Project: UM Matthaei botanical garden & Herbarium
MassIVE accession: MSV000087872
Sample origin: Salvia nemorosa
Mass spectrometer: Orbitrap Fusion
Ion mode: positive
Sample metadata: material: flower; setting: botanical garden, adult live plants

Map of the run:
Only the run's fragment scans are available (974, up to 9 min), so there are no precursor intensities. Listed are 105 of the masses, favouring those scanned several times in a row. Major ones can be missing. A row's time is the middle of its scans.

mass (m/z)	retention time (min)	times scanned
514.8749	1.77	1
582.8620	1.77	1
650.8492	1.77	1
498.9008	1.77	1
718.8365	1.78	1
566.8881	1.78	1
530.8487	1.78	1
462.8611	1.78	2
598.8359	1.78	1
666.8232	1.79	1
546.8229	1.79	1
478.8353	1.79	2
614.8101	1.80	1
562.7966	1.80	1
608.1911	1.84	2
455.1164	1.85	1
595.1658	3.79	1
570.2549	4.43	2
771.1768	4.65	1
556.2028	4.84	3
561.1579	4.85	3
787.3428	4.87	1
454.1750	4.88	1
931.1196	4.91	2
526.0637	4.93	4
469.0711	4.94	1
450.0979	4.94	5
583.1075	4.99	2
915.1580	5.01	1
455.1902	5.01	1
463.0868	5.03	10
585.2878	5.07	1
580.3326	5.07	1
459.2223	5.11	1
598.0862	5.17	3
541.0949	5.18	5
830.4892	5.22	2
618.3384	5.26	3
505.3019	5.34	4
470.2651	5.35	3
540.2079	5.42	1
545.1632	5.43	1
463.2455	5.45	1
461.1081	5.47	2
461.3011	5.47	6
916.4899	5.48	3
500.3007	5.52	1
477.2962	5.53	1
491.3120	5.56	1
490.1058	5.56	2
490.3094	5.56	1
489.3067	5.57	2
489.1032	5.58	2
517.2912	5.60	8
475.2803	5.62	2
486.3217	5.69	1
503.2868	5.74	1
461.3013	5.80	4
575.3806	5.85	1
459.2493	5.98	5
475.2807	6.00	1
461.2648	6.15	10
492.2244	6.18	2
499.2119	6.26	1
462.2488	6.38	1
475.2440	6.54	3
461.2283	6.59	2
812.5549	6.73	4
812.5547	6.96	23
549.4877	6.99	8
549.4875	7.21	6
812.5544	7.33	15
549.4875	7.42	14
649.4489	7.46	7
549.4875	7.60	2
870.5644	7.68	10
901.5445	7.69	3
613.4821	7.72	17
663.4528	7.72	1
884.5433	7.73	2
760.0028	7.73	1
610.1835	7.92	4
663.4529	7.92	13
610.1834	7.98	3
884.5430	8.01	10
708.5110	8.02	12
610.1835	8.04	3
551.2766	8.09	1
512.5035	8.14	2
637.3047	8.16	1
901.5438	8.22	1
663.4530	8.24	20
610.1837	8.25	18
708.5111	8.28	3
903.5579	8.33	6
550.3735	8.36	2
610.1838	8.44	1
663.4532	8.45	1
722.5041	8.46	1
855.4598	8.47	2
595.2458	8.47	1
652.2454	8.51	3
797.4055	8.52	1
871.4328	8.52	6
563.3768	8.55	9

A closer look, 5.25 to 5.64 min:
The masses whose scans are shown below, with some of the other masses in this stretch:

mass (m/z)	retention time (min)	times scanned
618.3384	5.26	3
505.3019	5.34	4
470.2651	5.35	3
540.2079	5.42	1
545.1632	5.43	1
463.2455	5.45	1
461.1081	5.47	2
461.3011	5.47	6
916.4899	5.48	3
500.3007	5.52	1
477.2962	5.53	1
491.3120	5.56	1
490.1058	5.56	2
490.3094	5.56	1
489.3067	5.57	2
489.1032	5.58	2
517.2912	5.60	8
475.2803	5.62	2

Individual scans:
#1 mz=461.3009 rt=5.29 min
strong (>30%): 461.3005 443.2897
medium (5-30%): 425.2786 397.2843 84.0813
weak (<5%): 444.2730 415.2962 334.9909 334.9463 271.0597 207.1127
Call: Formula only (level 4): C26H40N2O5, [M+H]+.
Fragment ions: 461.3005 precursor | 444.2730 C26H38NO5+ (loss of NH3) | 443.2897 C26H39N2O4+ (loss of H2O) | 425.2786 C26H37N2O3+ (loss of 2 H2O) | 415.2962 C25H39N2O3+ (loss of CH2O2) | 397.2843 C25H37N2O2+ (loss of CH2O2 + H2O) | 84.0813 C5H10N+

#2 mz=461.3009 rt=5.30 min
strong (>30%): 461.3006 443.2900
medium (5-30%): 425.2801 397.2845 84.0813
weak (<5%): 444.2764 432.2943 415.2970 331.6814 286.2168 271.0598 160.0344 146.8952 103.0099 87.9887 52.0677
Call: Best formula C26H40N2O5 as [M+H]+; not identified further.
Fragment ions: 461.3006 precursor | 444.2764 C26H38NO5+ (loss of NH3) | 443.2900 C26H39N2O4+ (loss of H2O) | 425.2801 C26H37N2O3+ (loss of 2 H2O) | 415.2970 C25H39N2O3+ (loss of CH2O2) | 397.2845 C25H37N2O2+ (loss of CH2O2 + H2O) | 286.2168 C19H28NO+ | 84.0813 C5H10N+

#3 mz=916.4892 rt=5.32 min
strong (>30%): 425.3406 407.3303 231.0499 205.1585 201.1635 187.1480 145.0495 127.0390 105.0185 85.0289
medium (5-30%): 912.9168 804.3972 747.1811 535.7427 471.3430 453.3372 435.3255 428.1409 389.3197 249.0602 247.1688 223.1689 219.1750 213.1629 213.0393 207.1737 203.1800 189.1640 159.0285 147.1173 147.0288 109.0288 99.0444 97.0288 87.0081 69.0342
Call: The ion is C45H74NO18+.
Fragment ions: 453.3372 C30H45O3+ | 435.3255 C30H43O2+ | 428.1409 C15H26NO13+ | 425.3406 C29H45O2+ | 407.3303 C29H43O+ | 389.3197 C29H41+ | 249.0602 C9H13O8+ | 247.1688 C16H23O2+ | 231.0499 C9H11O7+ | 223.1689 C14H23O2+ | 219.1750 C15H23O+ | 213.1629 C16H21+ | 213.0393 C9H9O6+ | 207.1737 C14H23O+ | 205.1585 C14H21O+ | 203.1800 C15H23+ | 201.1635 C15H21+ | 189.1640 C14H21+ | 187.1480 C14H19+ | 159.0285 C6H7O5+ | 147.1173 C11H15+ | 147.0288 C5H7O5+ | 145.0495 C6H9O4+ | 127.0390 C6H7O3+ | 109.0288 C6H5O2+ | 105.0185 C3H5O4+ | 99.0444 C5H7O2+ | 97.0288 C5H5O2+ | 87.0081 C3H3O3+ | 85.0289 C4H5O2+ | 69.0342 C4H5O+

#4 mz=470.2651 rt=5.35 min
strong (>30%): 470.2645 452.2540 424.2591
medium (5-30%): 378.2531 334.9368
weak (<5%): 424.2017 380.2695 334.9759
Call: Ion C26H36N3O5+, likely [M+H]+ of C26H35N3O5; structure open.
Fragment ions: 470.2645 precursor | 452.2540 C26H34N3O4+ (loss of H2O) | 424.2591 C25H34N3O3+ (loss of CH2O2) | 378.2531 C24H32N3O+ (loss of C2H4O4)

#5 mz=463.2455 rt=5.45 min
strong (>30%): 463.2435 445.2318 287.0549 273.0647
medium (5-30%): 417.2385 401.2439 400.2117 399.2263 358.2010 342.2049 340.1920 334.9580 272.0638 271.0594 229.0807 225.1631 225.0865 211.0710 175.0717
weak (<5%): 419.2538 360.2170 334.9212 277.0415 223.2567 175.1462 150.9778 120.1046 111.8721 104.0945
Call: Ranked ion formulas (unconfirmed): C24H35N2O7+, score 0.32. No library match.

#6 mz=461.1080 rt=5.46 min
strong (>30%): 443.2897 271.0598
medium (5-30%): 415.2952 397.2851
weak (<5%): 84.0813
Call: Ion C22H21O11+, likely [M+H]+ of C22H20O11; structure open.
Chance of each structure for C22H20O11 [M+H]+: 24% Apigenin 7-O-methylglucuronide, COC(=O)C1OC(Oc2cc(O)c3c(=O)cc(-c4ccc(O)cc4)oc3c2)C(O)C(O)C1O | 3% Baicalin methyl ester, COC(=O)C1OC(Oc2cc3oc(-c4ccccc4)cc(=O)c3c(O)c2O)C(O)C(O)C1O | 73% something else
Fragment ions: 271.0598 C15H11O5+

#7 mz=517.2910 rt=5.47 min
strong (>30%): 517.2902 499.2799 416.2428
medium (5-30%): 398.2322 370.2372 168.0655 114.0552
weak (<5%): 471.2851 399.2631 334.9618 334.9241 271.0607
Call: Formula only (level 4): C28H40N2O7, [M+H]+.
Fragment ions: 517.2902 precursor | 499.2799 C28H39N2O6+ (loss of H2O) | 471.2851 C27H39N2O5+ (loss of CH2O2) | 416.2428 C24H34NO5+ | 398.2322 C24H32NO4+ | 370.2372 C23H32NO3+ | 271.0607 C15H11O5+ | 168.0655 C8H10NO3+ | 114.0552 C5H8NO2+

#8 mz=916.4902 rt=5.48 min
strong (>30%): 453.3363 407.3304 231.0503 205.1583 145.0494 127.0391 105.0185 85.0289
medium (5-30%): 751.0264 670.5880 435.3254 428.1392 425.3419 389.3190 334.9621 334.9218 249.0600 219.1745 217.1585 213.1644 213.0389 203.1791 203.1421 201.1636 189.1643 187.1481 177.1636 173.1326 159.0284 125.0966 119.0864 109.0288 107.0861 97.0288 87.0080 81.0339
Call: The ion is C45H74NO18+.
Fragment ions: 453.3363 C30H45O3+ | 435.3254 C30H43O2+ | 428.1392 C15H26NO13+ | 425.3419 C29H45O2+ | 407.3304 C29H43O+ | 389.3190 C29H41+ | 249.0600 C9H13O8+ | 231.0503 C9H11O7+ | 219.1745 C15H23O+ | 217.1585 C15H21O+ | 213.1644 C16H21+ | 213.0389 C9H9O6+ | 205.1583 C14H21O+ | 203.1791 C15H23+ | 201.1636 C15H21+ | 189.1643 C14H21+ | 187.1481 C14H19+ | 177.1636 C13H21+ | 173.1326 C13H17+ | 159.0284 C6H7O5+ | 145.0494 C6H9O4+ | 127.0391 C6H7O3+ | 125.0966 C8H13O+ | 119.0864 C9H11+ | 109.0288 C6H5O2+ | 107.0861 C8H11+ | 105.0185 C3H5O4+ | 97.0288 C5H5O2+ | 87.0080 C3H3O3+ | 85.0289 C4H5O2+ | 81.0339 C5H5O+

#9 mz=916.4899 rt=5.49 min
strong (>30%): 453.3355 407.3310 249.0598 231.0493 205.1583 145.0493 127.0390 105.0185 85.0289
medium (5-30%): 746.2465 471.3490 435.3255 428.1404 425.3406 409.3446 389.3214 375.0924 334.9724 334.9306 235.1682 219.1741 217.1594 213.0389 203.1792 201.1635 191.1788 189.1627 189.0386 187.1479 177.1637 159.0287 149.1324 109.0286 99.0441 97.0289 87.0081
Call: Ion C45H74NO18+, likely [M+NH4]+ of C45H70O18; structure open.
Fragment ions: 471.3490 C30H47O4+ | 453.3355 C30H45O3+ | 435.3255 C30H43O2+ | 428.1404 C15H26NO13+ | 425.3406 C29H45O2+ | 407.3310 C29H43O+ | 389.3214 C29H41+ | 375.0924 C15H19O11+ | 249.0598 C9H13O8+ | 231.0493 C9H11O7+ | 219.1741 C15H23O+ | 217.1594 C15H21O+ | 213.0389 C9H9O6+ | 205.1583 C14H21O+ | 203.1792 C15H23+ | 201.1635 C15H21+ | 191.1788 C14H23+ | 189.0386 C7H9O6+ | 187.1479 C14H19+ | 177.1637 C13H21+ | 159.0287 C6H7O5+ | 149.1324 C11H17+ | 145.0493 C6H9O4+ | 127.0390 C6H7O3+ | 109.0286 C6H5O2+ | 105.0185 C3H5O4+ | 99.0441 C5H7O2+ | 97.0289 C5H5O2+ | 87.0081 C3H3O3+ | 85.0289 C4H5O2+

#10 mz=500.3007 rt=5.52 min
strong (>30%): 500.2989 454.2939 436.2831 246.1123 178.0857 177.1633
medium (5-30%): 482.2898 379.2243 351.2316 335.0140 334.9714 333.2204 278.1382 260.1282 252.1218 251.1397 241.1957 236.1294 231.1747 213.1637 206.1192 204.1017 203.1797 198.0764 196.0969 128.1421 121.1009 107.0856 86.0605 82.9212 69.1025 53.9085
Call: The ion is C29H42NO6+.
Fragment ions: 500.2989 precursor | 482.2898 C29H40NO5+ (loss of H2O) | 454.2939 C28H40NO4+ (loss of CH2O2) | 351.2316 C24H31O2+ | 333.2204 C24H29O+ | 278.1382 C15H20NO4+ | 260.1282 C15H18NO3+ | 246.1123 C14H16NO3+ | 241.1957 C18H25+ | 236.1294 C13H18NO3+ | 231.1747 C16H23O+ | 213.1637 C16H21+ | 204.1017 C12H14NO2+ | 203.1797 C15H23+ | 198.0764 C9H12NO4+ | 196.0969 C10H14NO3+ | 178.0857 C10H12NO2+ | 177.1633 C13H21+ | 121.1009 C9H13+ | 107.0856 C8H11+ | 86.0605 C4H8NO+

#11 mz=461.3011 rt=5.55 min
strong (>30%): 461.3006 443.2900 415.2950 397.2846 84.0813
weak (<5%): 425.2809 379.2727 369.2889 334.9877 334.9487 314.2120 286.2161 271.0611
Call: Formula C26H40N2O5 ([M+H]+), rings plus double bonds: 8. No structure assigned.
Fragment ions: 461.3006 precursor | 443.2900 C26H39N2O4+ (loss of H2O) | 415.2950 C25H39N2O3+ (loss of CH2O2) | 397.2846 C25H37N2O2+ (loss of CH2O2 + H2O) | 369.2889 C24H37N2O+ (loss of C2H4O4) | 314.2120 C20H28NO2+ | 286.2161 C19H28NO+ | 84.0813 C5H10N+

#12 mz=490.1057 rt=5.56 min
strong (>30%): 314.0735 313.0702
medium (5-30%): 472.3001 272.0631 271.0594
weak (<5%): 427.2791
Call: Tentative composition C23H21O12+. What was isolated is the M+1 isotope of that ion.

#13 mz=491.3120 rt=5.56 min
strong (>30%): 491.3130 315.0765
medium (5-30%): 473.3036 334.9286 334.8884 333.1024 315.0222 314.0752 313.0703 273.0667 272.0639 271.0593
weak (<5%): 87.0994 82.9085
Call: Tentative composition C30H44NaO4+. This ion alone may not settle the call. Some main peaks are unassigned, so the spectrum may be mixed.

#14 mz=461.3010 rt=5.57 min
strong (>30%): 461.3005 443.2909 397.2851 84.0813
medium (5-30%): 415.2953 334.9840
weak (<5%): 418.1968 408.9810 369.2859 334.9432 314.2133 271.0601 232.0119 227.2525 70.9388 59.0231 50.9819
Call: Ion C26H41N2O5+; neutral C26H40N2O5, RDBE 8; structure open.
Fragment ions: 461.3005 precursor | 443.2909 C26H39N2O4+ (loss of H2O) | 415.2953 C25H39N2O3+ (loss of CH2O2) | 397.2851 C25H37N2O2+ (loss of CH2O2 + H2O) | 314.2133 C20H28NO2+ | 84.0813 C5H10N+

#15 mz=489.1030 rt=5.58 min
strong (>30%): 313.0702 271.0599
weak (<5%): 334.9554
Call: Tentative composition C23H21O12+.
Chance of each structure for C23H20O12 [M+H]+: 13% COc1c2c(cc3occ(-c4ccc(OC5OC(C(=O)O)C(O)C(O)C5O)cc4)c(=O)c13)OCO2 | 9% O=C(O)C1OC(Oc2cc3oc4c(c(=O)c3c(O)c2O)CCc2cc(O)ccc2-4)C(O)C(O)C1O | 78% something else
Fragment ions: 313.0702 C17H13O6+ | 271.0599 C15H11O5+

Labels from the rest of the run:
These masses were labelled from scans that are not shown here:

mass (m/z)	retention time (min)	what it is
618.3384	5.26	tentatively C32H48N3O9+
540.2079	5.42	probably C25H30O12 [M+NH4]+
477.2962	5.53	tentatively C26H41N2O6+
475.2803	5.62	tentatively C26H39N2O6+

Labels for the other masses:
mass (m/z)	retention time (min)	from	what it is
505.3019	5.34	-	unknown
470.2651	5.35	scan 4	probably C26H35N3O5 [M+H]+
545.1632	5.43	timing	probably [M+Na]+ of the molecule that gives 540.2079 (C25H30O12)
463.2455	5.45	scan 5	unknown
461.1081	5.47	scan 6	probably C22H20O11 [M+H]+
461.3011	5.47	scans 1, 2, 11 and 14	probably C26H40N2O5 [M+H]+
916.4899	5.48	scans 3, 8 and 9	probably C45H70O18 [M+NH4]+
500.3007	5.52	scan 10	C29H42NO6+
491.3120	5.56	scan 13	tentatively C30H44NaO4+ (the spectrum may be mixed)
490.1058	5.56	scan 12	perhaps an isotope peak of C23H21O12+
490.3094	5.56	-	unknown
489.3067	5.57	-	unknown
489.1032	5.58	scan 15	tentatively C23H21O12+
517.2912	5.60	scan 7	probably C28H40N2O7 [M+H]+

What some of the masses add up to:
- At 5.42 min, 2 masses probably come from one molecule, C25H30O12: 540.2079 [M+NH4]+ and 545.1632 [M+Na]+.